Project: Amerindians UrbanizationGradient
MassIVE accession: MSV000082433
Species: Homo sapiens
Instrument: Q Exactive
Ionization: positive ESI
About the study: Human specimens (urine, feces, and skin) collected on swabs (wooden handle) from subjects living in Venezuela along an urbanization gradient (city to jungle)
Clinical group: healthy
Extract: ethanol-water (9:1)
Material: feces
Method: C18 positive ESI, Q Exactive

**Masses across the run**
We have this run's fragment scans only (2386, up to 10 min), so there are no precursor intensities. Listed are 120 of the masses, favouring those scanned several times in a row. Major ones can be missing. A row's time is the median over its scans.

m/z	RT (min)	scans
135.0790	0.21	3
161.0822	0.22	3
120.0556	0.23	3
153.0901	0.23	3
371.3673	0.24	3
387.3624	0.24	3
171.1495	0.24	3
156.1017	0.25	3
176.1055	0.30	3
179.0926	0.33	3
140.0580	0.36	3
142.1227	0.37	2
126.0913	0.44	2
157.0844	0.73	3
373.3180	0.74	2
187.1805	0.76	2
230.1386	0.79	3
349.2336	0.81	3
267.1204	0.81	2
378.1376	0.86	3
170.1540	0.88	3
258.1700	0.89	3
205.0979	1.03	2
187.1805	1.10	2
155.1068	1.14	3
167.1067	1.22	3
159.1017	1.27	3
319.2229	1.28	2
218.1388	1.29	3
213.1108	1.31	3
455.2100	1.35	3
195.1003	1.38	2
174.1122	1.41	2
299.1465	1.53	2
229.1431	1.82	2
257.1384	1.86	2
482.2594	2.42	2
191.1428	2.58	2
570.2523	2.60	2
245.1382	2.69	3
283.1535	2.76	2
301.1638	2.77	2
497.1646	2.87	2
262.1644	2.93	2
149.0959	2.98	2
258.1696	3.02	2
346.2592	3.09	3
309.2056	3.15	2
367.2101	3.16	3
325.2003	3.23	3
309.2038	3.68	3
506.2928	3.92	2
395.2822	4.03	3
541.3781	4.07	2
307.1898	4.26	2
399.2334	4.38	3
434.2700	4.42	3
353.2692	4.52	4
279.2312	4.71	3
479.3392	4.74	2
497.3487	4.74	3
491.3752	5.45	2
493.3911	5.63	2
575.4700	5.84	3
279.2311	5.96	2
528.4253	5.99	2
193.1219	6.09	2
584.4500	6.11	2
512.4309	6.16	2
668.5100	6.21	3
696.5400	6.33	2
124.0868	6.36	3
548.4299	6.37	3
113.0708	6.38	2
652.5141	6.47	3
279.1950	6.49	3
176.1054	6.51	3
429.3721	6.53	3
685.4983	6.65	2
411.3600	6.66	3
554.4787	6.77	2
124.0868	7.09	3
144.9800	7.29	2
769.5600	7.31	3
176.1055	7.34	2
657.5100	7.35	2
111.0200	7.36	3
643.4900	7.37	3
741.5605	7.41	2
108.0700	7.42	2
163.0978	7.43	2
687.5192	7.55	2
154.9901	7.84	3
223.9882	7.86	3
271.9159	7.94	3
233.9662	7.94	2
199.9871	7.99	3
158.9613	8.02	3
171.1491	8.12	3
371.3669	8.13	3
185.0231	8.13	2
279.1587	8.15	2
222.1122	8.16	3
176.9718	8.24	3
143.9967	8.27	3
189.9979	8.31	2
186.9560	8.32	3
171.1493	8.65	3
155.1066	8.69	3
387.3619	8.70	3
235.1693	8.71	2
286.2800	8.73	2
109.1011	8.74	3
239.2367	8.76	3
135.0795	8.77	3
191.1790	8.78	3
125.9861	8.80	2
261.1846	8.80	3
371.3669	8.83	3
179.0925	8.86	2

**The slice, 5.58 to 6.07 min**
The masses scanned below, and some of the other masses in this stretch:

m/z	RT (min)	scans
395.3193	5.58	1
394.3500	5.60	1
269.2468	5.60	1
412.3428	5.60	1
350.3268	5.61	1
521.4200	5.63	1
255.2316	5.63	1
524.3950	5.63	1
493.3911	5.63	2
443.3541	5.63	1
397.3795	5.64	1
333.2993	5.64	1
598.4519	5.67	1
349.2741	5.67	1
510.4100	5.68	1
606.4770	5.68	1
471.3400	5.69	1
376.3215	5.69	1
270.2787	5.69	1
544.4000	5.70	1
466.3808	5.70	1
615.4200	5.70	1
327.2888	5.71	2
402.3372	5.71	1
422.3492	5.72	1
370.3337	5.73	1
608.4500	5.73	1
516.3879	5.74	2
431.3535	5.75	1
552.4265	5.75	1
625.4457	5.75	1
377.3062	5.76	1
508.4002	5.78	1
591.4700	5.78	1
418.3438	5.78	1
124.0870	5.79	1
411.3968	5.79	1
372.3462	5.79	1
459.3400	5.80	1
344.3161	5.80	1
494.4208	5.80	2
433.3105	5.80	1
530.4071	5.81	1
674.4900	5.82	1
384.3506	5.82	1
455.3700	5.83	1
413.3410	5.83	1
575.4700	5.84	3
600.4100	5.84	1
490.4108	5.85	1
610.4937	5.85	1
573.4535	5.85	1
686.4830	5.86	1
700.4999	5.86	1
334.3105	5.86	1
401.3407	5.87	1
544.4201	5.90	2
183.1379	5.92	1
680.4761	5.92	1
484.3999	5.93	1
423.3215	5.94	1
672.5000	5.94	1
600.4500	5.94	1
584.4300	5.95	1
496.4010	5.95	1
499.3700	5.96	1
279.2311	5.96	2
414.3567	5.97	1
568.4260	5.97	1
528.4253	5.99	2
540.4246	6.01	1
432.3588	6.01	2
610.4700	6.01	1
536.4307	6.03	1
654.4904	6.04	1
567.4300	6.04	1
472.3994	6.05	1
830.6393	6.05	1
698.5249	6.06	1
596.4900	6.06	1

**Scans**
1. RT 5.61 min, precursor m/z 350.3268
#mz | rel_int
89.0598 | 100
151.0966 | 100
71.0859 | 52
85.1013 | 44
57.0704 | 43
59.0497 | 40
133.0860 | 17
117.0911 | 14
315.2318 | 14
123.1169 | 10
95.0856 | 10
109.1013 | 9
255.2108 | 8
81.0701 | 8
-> [M+NH4]+ of C19H40O4; a weak lead is 2-[2-(2-tridecoxyethoxy)ethoxy]ethanol, CCCCCCCCCCCCCOCCOCCOCCO or something close to it.
Annotated peaks: m/z 151.0966 C6H15O4+; m/z 123.1169 C9H15+; m/z 117.0911 C6H13O2+; m/z 109.1013 C8H13+; m/z 95.0856 C7H11+; m/z 85.1013 C6H13+; m/z 81.0701 C6H9+; m/z 71.0859 C5H11+; m/z 59.0497 C3H7O+; m/z 57.0704 C4H9+

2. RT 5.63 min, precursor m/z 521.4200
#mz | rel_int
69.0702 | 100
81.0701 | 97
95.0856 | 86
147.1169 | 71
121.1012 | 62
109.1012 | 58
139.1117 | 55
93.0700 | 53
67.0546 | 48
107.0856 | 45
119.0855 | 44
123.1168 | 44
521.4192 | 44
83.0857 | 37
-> The ion is C32H57O5+.
Annotated peaks: m/z 521.4192 C32H57O5+ (precursor); m/z 139.1117 C9H15O+; m/z 123.1168 C9H15+; m/z 119.0855 C9H11+; m/z 109.1012 C8H13+; m/z 107.0856 C8H11+; m/z 95.0856 C7H11+; m/z 93.0700 C7H9+; m/z 83.0857 C6H11+; m/z 81.0701 C6H9+; m/z 69.0702 C5H9+; m/z 67.0546 C5H7+

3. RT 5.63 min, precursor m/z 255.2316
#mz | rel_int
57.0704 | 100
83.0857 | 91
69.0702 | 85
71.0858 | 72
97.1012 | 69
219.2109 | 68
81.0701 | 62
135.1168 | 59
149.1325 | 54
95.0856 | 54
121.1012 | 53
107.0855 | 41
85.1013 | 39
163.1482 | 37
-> The ion is C16H31O2+. Class: Fatty Acyls.
Annotated peaks: m/z 219.2109 C16H27+ (2 H2O lost); m/z 107.0855 C8H11+; m/z 97.1012 C7H13+; m/z 95.0856 C7H11+; m/z 85.1013 C6H13+; m/z 83.0857 C6H11+; m/z 81.0701 C6H9+; m/z 71.0858 C5H11+; m/z 69.0702 C5H9+; m/z 57.0704 C4H9+

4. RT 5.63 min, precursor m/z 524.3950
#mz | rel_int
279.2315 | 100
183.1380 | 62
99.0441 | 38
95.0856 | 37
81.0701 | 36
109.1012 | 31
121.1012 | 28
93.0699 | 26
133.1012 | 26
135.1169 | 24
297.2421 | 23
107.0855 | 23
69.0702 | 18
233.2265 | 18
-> Best ion formula, uncertain: C30H54NO6+. Another ion of the same compound would help confirm this.
Annotated peaks: m/z 297.2421 C18H33O3+; m/z 279.2315 C18H31O2+; m/z 233.2265 C17H29+; m/z 183.1380 C11H19O2+; m/z 109.1012 C8H13+; m/z 107.0855 C8H11+; m/z 99.0441 C5H7O2+; m/z 95.0856 C7H11+; m/z 93.0699 C7H9+; m/z 81.0701 C6H9+; m/z 69.0702 C5H9+

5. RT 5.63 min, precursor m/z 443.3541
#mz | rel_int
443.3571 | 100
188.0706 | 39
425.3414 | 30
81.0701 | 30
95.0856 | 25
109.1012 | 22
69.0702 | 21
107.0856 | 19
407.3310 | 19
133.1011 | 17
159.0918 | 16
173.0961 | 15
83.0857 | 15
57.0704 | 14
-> Small ions: 159.0918 C10H11N2+, 109.1012 C8H13+, 107.0856 C8H11+, 95.0856 C7H11+, 83.0857 C6H11+, 81.0701 C6H9+, 69.0702 C5H9+, 57.0704 C4H9+. Often a marker: 159.0918 (tryptophan immonium); isomers are possible.

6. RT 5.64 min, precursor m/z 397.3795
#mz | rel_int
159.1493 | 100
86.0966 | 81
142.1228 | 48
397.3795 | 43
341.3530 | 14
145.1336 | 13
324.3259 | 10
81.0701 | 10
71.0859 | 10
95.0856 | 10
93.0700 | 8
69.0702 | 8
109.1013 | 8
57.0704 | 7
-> C24H49N2O2+; most likely C24H48N2O2 as [M+H]+. No structure assigned.
Annotated peaks: m/z 397.3795 C24H49N2O2+ (precursor); m/z 341.3530 C21H45N2O+ (C3H4O lost); m/z 324.3259 C21H42NO+ (C3H7NO lost); m/z 159.1493 C8H19N2O+; m/z 145.1336 C7H17N2O+; m/z 142.1228 C8H16NO+; m/z 109.1013 C8H13+; m/z 95.0856 C7H11+; m/z 93.0700 C7H9+; m/z 86.0966 C5H12N+; m/z 81.0701 C6H9+; m/z 71.0859 C5H11+; m/z 69.0702 C5H9+; m/z 57.0704 C4H9+
Ranked candidates for C24H48N2O2 [M+H]+: CCCCCCCCCCCCCCCC(=O)NCCCCCNC(=O)CC (in silico) 0.13; none of these 0.87

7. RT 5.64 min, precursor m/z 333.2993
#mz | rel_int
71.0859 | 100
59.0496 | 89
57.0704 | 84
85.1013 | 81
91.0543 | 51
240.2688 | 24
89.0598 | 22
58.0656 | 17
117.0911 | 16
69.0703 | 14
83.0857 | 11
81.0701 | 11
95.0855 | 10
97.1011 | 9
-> Elutes with scan 1, and together they fit one molecule, C19H40O4, as [M+NH4]+ there and [M+H]+ here. That would make the ion C19H41O4+.
Annotated peaks: m/z 117.0911 C6H13O2+; m/z 97.1011 C7H13+; m/z 95.0855 C7H11+; m/z 91.0543 C7H7+; m/z 85.1013 C6H13+; m/z 83.0857 C6H11+; m/z 81.0701 C6H9+; m/z 71.0859 C5H11+; m/z 69.0703 C5H9+; m/z 59.0496 C3H7O+; m/z 57.0704 C4H9+

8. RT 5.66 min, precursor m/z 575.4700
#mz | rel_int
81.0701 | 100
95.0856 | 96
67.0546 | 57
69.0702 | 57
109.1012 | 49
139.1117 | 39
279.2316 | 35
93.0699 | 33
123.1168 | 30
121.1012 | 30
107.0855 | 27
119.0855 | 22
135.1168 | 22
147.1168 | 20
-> Best ion formula, uncertain: C36H63O5+.
Annotated peaks: m/z 279.2316 C18H31O2+; m/z 139.1117 C9H15O+; m/z 123.1168 C9H15+; m/z 119.0855 C9H11+; m/z 109.1012 C8H13+; m/z 107.0855 C8H11+; m/z 95.0856 C7H11+; m/z 93.0699 C7H9+; m/z 81.0701 C6H9+; m/z 69.0702 C5H9+; m/z 67.0546 C5H7+

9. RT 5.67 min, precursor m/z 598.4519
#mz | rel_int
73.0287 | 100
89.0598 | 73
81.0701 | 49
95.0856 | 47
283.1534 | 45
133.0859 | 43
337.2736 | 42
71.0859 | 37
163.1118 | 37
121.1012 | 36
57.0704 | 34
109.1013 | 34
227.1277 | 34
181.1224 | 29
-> C30H64NO10+; most likely C30H60O10 as [M+NH4]+. No structure assigned. A better scan would help confirm this.
Annotated peaks: m/z 283.1534 C15H23O5+; m/z 227.1277 C12H19O4+; m/z 181.1224 C11H17O2+; m/z 163.1118 C11H15O+; m/z 109.1013 C8H13+; m/z 95.0856 C7H11+; m/z 89.0598 C4H9O2+; m/z 81.0701 C6H9+; m/z 73.0287 C3H5O2+; m/z 71.0859 C5H11+; m/z 57.0704 C4H9+
Ranked candidates for C30H60O10 [M+NH4]+: CCCCCCCCCCCCCC(=O)OCCOCCOCCOCCOCCOCCOCCOCCO 0.38; none of these 0.62

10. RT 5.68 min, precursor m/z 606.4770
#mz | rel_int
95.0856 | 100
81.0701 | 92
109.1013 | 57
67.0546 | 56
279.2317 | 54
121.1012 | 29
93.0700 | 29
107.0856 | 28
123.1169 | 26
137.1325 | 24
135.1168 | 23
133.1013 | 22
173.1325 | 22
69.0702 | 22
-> Small ions: 173.1325 C13H17+, 137.1325 C10H17+, 123.1169 C9H15+, 109.1013 C8H13+, 107.0856 C8H11+, 95.0856 C7H11+, 93.0700 C7H9+, 81.0701 C6H9+, 69.0702 C5H9+, 67.0546 C5H7+.

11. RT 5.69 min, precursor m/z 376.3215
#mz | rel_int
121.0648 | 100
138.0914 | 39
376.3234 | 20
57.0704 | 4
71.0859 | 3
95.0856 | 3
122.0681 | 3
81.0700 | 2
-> Level 2: C24H41NO2 | [M+H]+ | CCCCCCCCCCCCCCCC(=O)NCCc1ccc(O)cc1 Branching and double-bond position are not determined by this spectrum.
Annotated peaks: m/z 376.3234 C24H42NO2+ (precursor); m/z 138.0914 C8H12NO+; m/z 121.0648 C8H9O+; m/z 95.0856 C7H11+; m/z 81.0700 C6H9+; m/z 71.0859 C5H11+; m/z 57.0704 C4H9+

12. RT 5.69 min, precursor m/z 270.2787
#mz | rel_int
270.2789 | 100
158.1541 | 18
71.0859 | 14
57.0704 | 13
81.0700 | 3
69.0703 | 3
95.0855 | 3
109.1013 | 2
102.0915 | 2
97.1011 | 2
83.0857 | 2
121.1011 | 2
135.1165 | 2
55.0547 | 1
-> C17H36NO+; most likely C17H35NO as [M+H]+. No structure assigned.
Annotated peaks: m/z 270.2789 C17H36NO+ (precursor); m/z 158.1541 C9H20NO+; m/z 109.1013 C8H13+; m/z 102.0915 C5H12NO+; m/z 97.1011 C7H13+; m/z 95.0855 C7H11+; m/z 83.0857 C6H11+; m/z 81.0700 C6H9+; m/z 71.0859 C5H11+; m/z 69.0703 C5H9+; m/z 57.0704 C4H9+; m/z 55.0547 C4H7+
Ranked candidates for C17H35NO [M+H]+: N,N-bis(2-ethylhexyl)formamide, CCCCC(CC)CN(C=O)CC(CC)CCCC 0.10; none of these 0.90

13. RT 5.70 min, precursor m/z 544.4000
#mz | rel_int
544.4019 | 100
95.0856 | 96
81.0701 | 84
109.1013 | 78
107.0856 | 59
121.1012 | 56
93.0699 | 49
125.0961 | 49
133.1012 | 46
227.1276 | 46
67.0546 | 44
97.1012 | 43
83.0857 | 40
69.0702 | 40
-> Candidate ion formulas, none certain: C33H54NO5+, score 0.63. Under C33H54NO5+: assigned product ions: 227.1276 C12H19O4+, 109.1013 C8H13+, 107.0856 C8H11+, 97.1012 C7H13+, 95.0856 C7H11+, 93.0699 C7H9+, 83.0857 C6H11+, 81.0701 C6H9+, 69.0702 C5H9+, 67.0546 C5H7+.

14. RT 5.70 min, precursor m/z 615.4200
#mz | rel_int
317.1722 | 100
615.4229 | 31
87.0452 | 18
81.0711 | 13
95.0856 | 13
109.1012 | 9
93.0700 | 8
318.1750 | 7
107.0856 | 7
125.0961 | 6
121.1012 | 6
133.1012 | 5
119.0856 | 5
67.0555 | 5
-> Small ions: 119.0856 C9H11+, 109.1012 C8H13+, 107.0856 C8H11+, 95.0856 C7H11+, 93.0700 C7H9+, 87.0452 C4H7O2+.

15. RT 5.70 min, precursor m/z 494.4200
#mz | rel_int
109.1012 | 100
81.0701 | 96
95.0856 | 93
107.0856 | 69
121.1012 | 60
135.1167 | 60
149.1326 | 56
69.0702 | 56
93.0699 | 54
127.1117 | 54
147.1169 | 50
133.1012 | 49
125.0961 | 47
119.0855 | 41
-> Best ion formula, uncertain: C30H56NO4+.
Annotated peaks: m/z 149.1326 C11H17+; m/z 127.1117 C8H15O+; m/z 119.0855 C9H11+; m/z 109.1012 C8H13+; m/z 107.0856 C8H11+; m/z 95.0856 C7H11+; m/z 93.0699 C7H9+; m/z 81.0701 C6H9+; m/z 69.0702 C5H9+
Ranked candidates for C30H52O4 [M+NH4]+: CC(C)=CCCC(C)=CCCC(C)=CCCC(O)C1(C)CCC(C2(C)CCC(C(C)(C)O)O2)O1 0.07; CC(C)=CCCC(C)=CCCC(C)(O)C1CCC(C2(C)CCC(C(C)(O)CCC=C(C)C)O2)O1 0.07; none of these 0.86

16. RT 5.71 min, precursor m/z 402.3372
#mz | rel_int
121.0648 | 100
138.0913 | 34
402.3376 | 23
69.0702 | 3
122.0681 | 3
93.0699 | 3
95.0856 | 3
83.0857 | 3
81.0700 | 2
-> C26H44NO2+; most likely C26H43NO2 as [M+H]+. No structure assigned. Class: Phenols.
Annotated peaks: m/z 402.3376 C26H44NO2+ (precursor); m/z 138.0913 C8H12NO+; m/z 121.0648 C8H9O+

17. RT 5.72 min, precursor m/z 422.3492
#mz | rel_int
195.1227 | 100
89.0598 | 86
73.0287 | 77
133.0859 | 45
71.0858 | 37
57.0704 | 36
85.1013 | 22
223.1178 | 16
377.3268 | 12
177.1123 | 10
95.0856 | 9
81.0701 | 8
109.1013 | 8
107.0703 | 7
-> C22H48NO6+; most likely C22H44O6 as [M+NH4]+. No structure assigned. Class: Carboxylic acids and derivatives.
Annotated peaks: m/z 377.3268 C21H45O5+ (CH3NO lost); m/z 223.1178 C9H19O6+; m/z 195.1227 C8H19O5+; m/z 109.1013 C8H13+; m/z 107.0703 C4H11O3+; m/z 95.0856 C7H11+; m/z 85.1013 C6H13+; m/z 81.0701 C6H9+; m/z 73.0287 C3H5O2+; m/z 71.0858 C5H11+; m/z 57.0704 C4H9+
Ranked candidates for C22H44O6 [M+NH4]+: CCCCCCCCCCCCCOCCOCCOCCOCCOC=O (in silico) 0.20; none of these 0.80

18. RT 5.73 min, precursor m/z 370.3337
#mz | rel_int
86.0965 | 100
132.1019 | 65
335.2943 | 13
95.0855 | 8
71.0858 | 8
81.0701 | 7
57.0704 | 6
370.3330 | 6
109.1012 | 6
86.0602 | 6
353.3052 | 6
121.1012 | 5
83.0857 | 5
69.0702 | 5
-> The ion is C22H44NO3+.
Annotated peaks: m/z 370.3330 C22H44NO3+ (precursor); m/z 353.3052 C22H41O3+ (NH3 lost); m/z 335.2943 C22H39O2+ (H2O + NH3 lost); m/z 132.1019 C6H14NO2+; m/z 109.1012 C8H13+; m/z 95.0855 C7H11+; m/z 86.0965 C5H12N+; m/z 86.0602 C4H8NO+; m/z 83.0857 C6H11+; m/z 81.0701 C6H9+; m/z 71.0858 C5H11+; m/z 69.0702 C5H9+; m/z 57.0704 C4H9+

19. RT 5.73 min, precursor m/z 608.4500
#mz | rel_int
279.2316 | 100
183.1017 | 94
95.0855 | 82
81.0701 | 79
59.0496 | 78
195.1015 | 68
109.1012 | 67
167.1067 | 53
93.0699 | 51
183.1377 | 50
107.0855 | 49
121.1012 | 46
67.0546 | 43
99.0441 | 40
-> C35H62NO7+; most likely C35H58O7 as [M+NH4]+. No structure assigned.
Annotated peaks: m/z 279.2316 C18H31O2+; m/z 195.1015 C11H15O3+; m/z 183.1377 C11H19O2+; m/z 183.1017 C10H15O3+; m/z 167.1067 C10H15O2+; m/z 109.1012 C8H13+; m/z 107.0855 C8H11+; m/z 99.0441 C5H7O2+; m/z 95.0855 C7H11+; m/z 93.0699 C7H9+; m/z 81.0701 C6H9+; m/z 67.0546 C5H7+; m/z 59.0496 C3H7O+

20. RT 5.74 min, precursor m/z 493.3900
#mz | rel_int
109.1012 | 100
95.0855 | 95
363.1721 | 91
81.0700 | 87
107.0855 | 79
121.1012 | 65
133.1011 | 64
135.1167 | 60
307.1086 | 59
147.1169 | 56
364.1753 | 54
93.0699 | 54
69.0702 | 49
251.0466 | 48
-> C30H53O5+; most likely C30H52O5 as [M+H]+. No structure assigned. Class: Prenol lipids.
Annotated peaks: m/z 109.1012 C8H13+; m/z 107.0855 C8H11+; m/z 95.0855 C7H11+; m/z 93.0699 C7H9+; m/z 81.0700 C6H9+; m/z 69.0702 C5H9+

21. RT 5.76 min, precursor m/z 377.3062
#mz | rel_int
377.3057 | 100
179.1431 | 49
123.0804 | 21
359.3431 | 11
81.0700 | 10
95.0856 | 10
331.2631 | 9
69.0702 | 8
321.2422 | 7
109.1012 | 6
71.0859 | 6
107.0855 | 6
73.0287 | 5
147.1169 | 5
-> C24H41O3+; most likely C24H40O3 as [M+H]+. No structure assigned. Class: Fatty Acyls.
Annotated peaks: m/z 377.3057 C24H41O3+ (precursor); m/z 331.2631 C22H35O2+ (C2H6O lost); m/z 321.2422 C20H33O3+ (C4H8 lost); m/z 179.1431 C12H19O+; m/z 109.1012 C8H13+; m/z 107.0855 C8H11+; m/z 95.0856 C7H11+; m/z 81.0700 C6H9+; m/z 73.0287 C3H5O2+; m/z 71.0859 C5H11+; m/z 69.0702 C5H9+
Ranked candidates for C24H40O3 [M+H]+: CCCCCc1oc(C=CCCCCCCCCC(=O)OCC)c(C)c1C (in silico) 0.16; none of these 0.84

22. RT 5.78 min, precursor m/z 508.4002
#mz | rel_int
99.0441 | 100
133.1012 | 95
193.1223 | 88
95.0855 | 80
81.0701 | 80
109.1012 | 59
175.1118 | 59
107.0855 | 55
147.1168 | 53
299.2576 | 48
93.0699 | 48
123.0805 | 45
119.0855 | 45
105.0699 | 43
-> C30H54NO5+; most likely C30H50O5 as [M+NH4]+. No structure assigned.
Annotated peaks: m/z 299.2576 C18H35O3+; m/z 193.1223 C12H17O2+; m/z 175.1118 C12H15O+; m/z 119.0855 C9H11+; m/z 109.1012 C8H13+; m/z 107.0855 C8H11+; m/z 105.0699 C8H9+; m/z 99.0441 C5H7O2+; m/z 95.0855 C7H11+; m/z 93.0699 C7H9+; m/z 81.0701 C6H9+
Ranked candidates for C30H50O5 [M+NH4]+: C=C(C)C1CCC2(C)C(CCC3C(C4(C)CCC(O)(C(C)(C)O)O4)CCC32C)C1(C)CCC(=O)O 0.11; C=C(C)C(CCC(C)(O)C1CCC2(C)C1CCC1C(C)(CCC(=O)O)C(C(=C)C)CCC12C)OO 0.08; none of these 0.81

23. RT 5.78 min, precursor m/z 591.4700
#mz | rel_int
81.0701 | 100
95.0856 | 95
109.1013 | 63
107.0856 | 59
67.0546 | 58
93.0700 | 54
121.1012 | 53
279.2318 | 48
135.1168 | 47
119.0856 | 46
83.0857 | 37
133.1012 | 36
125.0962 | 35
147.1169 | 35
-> Small ions: 119.0856 C9H11+, 109.1013 C8H13+, 107.0856 C8H11+, 95.0856 C7H11+, 93.0700 C7H9+, 83.0857 C6H11+, 81.0701 C6H9+, 67.0546 C5H7+.

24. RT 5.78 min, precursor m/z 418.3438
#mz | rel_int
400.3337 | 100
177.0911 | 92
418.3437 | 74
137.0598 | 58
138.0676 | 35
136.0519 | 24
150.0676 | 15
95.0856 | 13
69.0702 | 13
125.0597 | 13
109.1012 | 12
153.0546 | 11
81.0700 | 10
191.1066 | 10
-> Candidate ion formulas, none certain: C23H49NO3P+, score 0.83; C25H44N3O2+, score 0.14. The first would be C23H48NO3P as [M+H]+. Under C23H49NO3P+: assigned ions: 109.1012 C8H13+, 95.0856 C7H11+, 81.0700 C6H9+, 69.0702 C5H9+. Neutral losses: H2O to 400.3337.

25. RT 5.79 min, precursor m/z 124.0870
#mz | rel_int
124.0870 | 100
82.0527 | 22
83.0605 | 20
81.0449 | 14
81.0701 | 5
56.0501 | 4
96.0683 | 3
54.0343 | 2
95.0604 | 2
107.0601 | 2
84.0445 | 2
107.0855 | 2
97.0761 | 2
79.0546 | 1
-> The ion is C6H10N3+.
Annotated peaks: m/z 124.0870 C6H10N3+ (precursor); m/z 107.0601 C6H7N2+ (NH3 lost); m/z 97.0761 C5H9N2+ (HCN lost); m/z 95.0604 C5H7N2+ (CH3N lost); m/z 83.0605 C4H7N2+ (C2H3N lost); m/z 81.0449 C4H5N2+ (C2H5N lost); m/z 56.0501 C3H6N+ (C3H4N2 lost); m/z 54.0343 C3H4N+ (C3H6N2 lost)

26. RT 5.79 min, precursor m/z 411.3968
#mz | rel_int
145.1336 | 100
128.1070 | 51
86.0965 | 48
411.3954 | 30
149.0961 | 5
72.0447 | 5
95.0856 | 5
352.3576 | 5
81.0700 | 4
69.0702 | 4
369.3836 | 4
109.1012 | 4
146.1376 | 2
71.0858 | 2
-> C25H51N2O2+; most likely C25H50N2O2 as [M+H]+. No structure assigned.
Annotated peaks: m/z 411.3954 C25H51N2O2+ (precursor); m/z 352.3576 C23H46NO+ (C2H5NO lost); m/z 149.0961 C10H13O+; m/z 145.1336 C7H17N2O+; m/z 128.1070 C7H14NO+; m/z 95.0856 C7H11+; m/z 86.0965 C5H12N+; m/z 81.0700 C6H9+; m/z 72.0447 C3H6NO+
Ranked candidates for C25H50N2O2 [M+H]+: CCCCCCCCCCCCCCCCCC(=O)NCCCCCNC(C)=O (in silico) 0.21; none of these 0.79

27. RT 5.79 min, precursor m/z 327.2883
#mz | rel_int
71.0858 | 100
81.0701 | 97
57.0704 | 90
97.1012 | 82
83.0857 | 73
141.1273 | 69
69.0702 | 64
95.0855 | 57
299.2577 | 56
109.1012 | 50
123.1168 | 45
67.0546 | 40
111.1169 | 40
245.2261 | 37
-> C20H39O3+; most likely C20H38O3 as [M+H]+. No structure assigned.
Annotated peaks: m/z 299.2577 C18H35O3+ (C2H4 lost); m/z 245.2261 C18H29+; m/z 141.1273 C9H17O+; m/z 123.1168 C9H15+; m/z 111.1169 C8H15+; m/z 109.1012 C8H13+; m/z 97.1012 C7H13+; m/z 95.0855 C7H11+; m/z 83.0857 C6H11+; m/z 81.0701 C6H9+; m/z 71.0858 C5H11+; m/z 69.0702 C5H9+; m/z 67.0546 C5H7+; m/z 57.0704 C4H9+
Ranked candidates for C20H38O3 [M+H]+: ethyl 10-oxooctadecanoate, CCCCCCCCC(=O)CCCCCCCCC(=O)OCC 0.24; none of these 0.76

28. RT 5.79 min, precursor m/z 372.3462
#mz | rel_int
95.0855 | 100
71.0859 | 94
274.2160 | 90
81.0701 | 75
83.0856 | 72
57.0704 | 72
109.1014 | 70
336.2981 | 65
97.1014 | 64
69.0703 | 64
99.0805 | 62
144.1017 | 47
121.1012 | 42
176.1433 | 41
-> The ion is C22H46NO3+.
Annotated peaks: m/z 176.1433 C12H18N+; m/z 109.1014 C8H13+; m/z 99.0805 C6H11O+; m/z 97.1014 C7H13+; m/z 95.0855 C7H11+; m/z 83.0856 C6H11+; m/z 81.0701 C6H9+; m/z 71.0859 C5H11+; m/z 69.0703 C5H9+; m/z 57.0704 C4H9+

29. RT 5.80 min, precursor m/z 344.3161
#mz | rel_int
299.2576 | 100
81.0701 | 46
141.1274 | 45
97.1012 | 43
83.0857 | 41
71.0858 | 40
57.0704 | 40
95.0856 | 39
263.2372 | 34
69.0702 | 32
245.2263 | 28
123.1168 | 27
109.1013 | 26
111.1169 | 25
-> C20H42NO3+; most likely C20H38O3 as [M+NH4]+. No structure assigned.
Annotated peaks: m/z 299.2576 C18H35O3+ (C2H7N lost); m/z 263.2372 C18H31O+; m/z 245.2263 C18H29+; m/z 141.1274 C9H17O+; m/z 123.1168 C9H15+; m/z 111.1169 C8H15+; m/z 109.1013 C8H13+; m/z 97.1012 C7H13+; m/z 95.0856 C7H11+; m/z 83.0857 C6H11+; m/z 81.0701 C6H9+; m/z 71.0858 C5H11+; m/z 69.0702 C5H9+; m/z 57.0704 C4H9+

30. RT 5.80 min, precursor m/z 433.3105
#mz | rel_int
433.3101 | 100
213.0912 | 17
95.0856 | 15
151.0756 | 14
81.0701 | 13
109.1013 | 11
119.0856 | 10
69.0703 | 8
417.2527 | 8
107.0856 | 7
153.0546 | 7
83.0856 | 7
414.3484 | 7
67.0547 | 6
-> Candidate ion formulas, none certain: C30H41O2+, score 0.32. Small ions: 119.0856 C9H11+, 109.1013 C8H13+, 107.0856 C8H11+, 95.0856 C7H11+, 83.0856 C6H11+, 81.0701 C6H9+, 69.0703 C5H9+, 67.0547 C5H7+.

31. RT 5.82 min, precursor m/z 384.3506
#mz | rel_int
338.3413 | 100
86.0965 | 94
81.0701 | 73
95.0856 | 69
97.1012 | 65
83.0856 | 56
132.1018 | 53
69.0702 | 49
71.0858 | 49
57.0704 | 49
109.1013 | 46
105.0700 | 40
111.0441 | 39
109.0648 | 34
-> Small ions: 109.1013 C8H13+, 105.0700 C8H9+, 97.1012 C7H13+, 95.0856 C7H11+, 86.0965 C5H12N+, 83.0856 C6H11+, 81.0701 C6H9+, 71.0858 C5H11+, 69.0702 C5H9+, 57.0704 C4H9+. Often a marker: 86.0965 (leucine or isoleucine immonium); isomers are possible.

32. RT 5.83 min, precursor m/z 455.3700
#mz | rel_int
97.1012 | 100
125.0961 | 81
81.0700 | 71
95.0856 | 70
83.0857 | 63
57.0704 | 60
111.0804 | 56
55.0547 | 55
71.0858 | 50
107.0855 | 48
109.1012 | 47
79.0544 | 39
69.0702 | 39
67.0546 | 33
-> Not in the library, but it fragments like MG 24:1 offset by +13.9793 = +O -H2. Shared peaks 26, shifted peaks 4. That gives C27H50O5 ([M+H]+). Most simply CH2 oxidized to a carbonyl, position undetermined. Treat the relationship as a lead only.
Annotated peaks: m/z 111.0804 C7H11O+; m/z 109.1012 C8H13+; m/z 107.0855 C8H11+; m/z 97.1012 C7H13+; m/z 95.0856 C7H11+; m/z 83.0857 C6H11+; m/z 81.0700 C6H9+; m/z 79.0544 C6H7+; m/z 71.0858 C5H11+; m/z 69.0702 C5H9+; m/z 67.0546 C5H7+; m/z 57.0704 C4H9+; m/z 55.0547 C4H7+

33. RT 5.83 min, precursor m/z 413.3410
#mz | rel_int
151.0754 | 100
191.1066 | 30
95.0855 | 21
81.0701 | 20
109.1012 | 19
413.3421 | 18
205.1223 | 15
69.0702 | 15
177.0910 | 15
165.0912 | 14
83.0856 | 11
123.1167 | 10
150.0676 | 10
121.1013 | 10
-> Best ion formula, uncertain: C28H45O2+. Class: Prenol lipids.
Annotated peaks: m/z 413.3421 C28H45O2+ (precursor); m/z 205.1223 C13H17O2+; m/z 191.1066 C12H15O2+; m/z 177.0910 C11H13O2+; m/z 165.0912 C10H13O2+; m/z 151.0754 C9H11O2+; m/z 123.1167 C9H15+; m/z 109.1012 C8H13+; m/z 95.0855 C7H11+; m/z 83.0856 C6H11+; m/z 81.0701 C6H9+; m/z 69.0702 C5H9+

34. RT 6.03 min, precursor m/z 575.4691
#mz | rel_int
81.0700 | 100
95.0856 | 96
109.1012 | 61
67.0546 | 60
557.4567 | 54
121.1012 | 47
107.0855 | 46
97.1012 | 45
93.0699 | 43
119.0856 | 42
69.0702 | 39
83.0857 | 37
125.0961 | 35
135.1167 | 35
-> Best ion formula, uncertain: C36H63O5+.
Annotated peaks: m/z 557.4567 C36H61O4+ (H2O lost); m/z 119.0856 C9H11+; m/z 109.1012 C8H13+; m/z 107.0855 C8H11+; m/z 97.1012 C7H13+; m/z 95.0856 C7H11+; m/z 93.0699 C7H9+; m/z 83.0857 C6H11+; m/z 81.0700 C6H9+; m/z 69.0702 C5H9+; m/z 67.0546 C5H7+

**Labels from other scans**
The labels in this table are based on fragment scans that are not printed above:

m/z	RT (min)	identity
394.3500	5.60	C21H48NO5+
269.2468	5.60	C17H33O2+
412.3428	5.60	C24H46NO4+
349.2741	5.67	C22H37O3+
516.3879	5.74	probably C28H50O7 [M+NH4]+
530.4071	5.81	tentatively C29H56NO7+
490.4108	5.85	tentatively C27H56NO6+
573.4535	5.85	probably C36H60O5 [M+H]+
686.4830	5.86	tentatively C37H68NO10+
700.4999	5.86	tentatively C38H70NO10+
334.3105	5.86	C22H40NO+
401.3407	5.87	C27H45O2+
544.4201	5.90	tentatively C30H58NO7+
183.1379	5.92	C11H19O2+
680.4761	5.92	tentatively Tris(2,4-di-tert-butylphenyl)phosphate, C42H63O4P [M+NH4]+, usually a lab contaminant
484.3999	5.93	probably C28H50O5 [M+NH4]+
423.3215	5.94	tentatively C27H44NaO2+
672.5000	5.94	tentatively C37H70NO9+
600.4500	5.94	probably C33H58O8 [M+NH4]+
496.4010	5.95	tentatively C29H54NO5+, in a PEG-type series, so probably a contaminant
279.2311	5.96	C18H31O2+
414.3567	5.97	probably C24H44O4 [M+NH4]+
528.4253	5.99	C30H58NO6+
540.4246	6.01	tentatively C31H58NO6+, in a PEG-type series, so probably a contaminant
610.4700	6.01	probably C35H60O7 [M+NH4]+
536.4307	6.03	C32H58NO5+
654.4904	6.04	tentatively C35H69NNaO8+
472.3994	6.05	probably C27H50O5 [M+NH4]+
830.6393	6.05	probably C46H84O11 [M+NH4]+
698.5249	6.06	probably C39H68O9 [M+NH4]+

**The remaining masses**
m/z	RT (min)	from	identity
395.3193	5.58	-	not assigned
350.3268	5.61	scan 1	tentatively 2-[2-(2-tridecoxyethoxy)ethoxy]ethanol or an isomer, C19H40O4 [M+NH4]+, usually a lab contaminant
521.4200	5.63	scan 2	C32H57O5+
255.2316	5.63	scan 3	C16H31O2+
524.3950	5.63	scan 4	tentatively C30H54NO6+
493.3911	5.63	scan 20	probably C30H52O5 [M+H]+
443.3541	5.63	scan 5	not assigned
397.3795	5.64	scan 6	probably C24H48N2O2 [M+H]+
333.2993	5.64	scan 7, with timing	probably [M+H]+ of the molecule that gives 350.3268 (tentatively 2-[2-(2-tridecoxyethoxy)ethoxy]ethanol or an isomer), usually a lab contaminant
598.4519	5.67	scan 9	probably C30H60O10 [M+NH4]+
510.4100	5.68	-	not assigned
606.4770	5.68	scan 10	not assigned
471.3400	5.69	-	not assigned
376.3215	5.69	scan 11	putatively CCCCCCCCCCCCCCCC(=O)NCCc1ccc(O)cc1 or an isomer, C24H41NO2 [M+H]+
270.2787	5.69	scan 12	probably C17H35NO [M+H]+
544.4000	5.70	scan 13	not assigned
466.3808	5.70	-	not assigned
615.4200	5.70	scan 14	not assigned
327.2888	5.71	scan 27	probably C20H38O3 [M+H]+
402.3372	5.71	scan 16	probably C26H43NO2 [M+H]+
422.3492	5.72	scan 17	probably C22H44O6 [M+NH4]+
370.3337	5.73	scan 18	C22H44NO3+
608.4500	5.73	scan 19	probably C35H58O7 [M+NH4]+
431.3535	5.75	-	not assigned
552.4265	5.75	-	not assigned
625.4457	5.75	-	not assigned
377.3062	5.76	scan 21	probably C24H40O3 [M+H]+
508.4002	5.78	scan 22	probably C30H50O5 [M+NH4]+
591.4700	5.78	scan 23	not assigned
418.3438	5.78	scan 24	not assigned
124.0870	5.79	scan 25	C6H10N3+
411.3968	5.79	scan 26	probably C25H50N2O2 [M+H]+
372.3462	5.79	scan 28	C22H46NO3+
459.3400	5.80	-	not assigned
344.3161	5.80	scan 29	probably C20H38O3 [M+NH4]+
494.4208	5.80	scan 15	tentatively C30H56NO4+
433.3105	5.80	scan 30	not assigned
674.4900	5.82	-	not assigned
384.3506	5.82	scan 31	not assigned
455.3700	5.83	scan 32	probably C27H50O5 [M+H]+
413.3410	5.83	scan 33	tentatively C28H45O2+
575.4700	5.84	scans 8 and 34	tentatively C36H63O5+
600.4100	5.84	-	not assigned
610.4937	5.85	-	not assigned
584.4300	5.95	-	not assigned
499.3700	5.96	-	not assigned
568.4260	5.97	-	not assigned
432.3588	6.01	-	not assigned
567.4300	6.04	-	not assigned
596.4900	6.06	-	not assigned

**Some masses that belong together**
- At 5.61 min, 2 masses probably come from one molecule, tentatively 2-[2-(2-tridecoxyethoxy)ethoxy]ethanol or an isomer (C19H40O4), usually a lab contaminant: 350.3268 [M+NH4]+ and 333.2993 [M+H]+.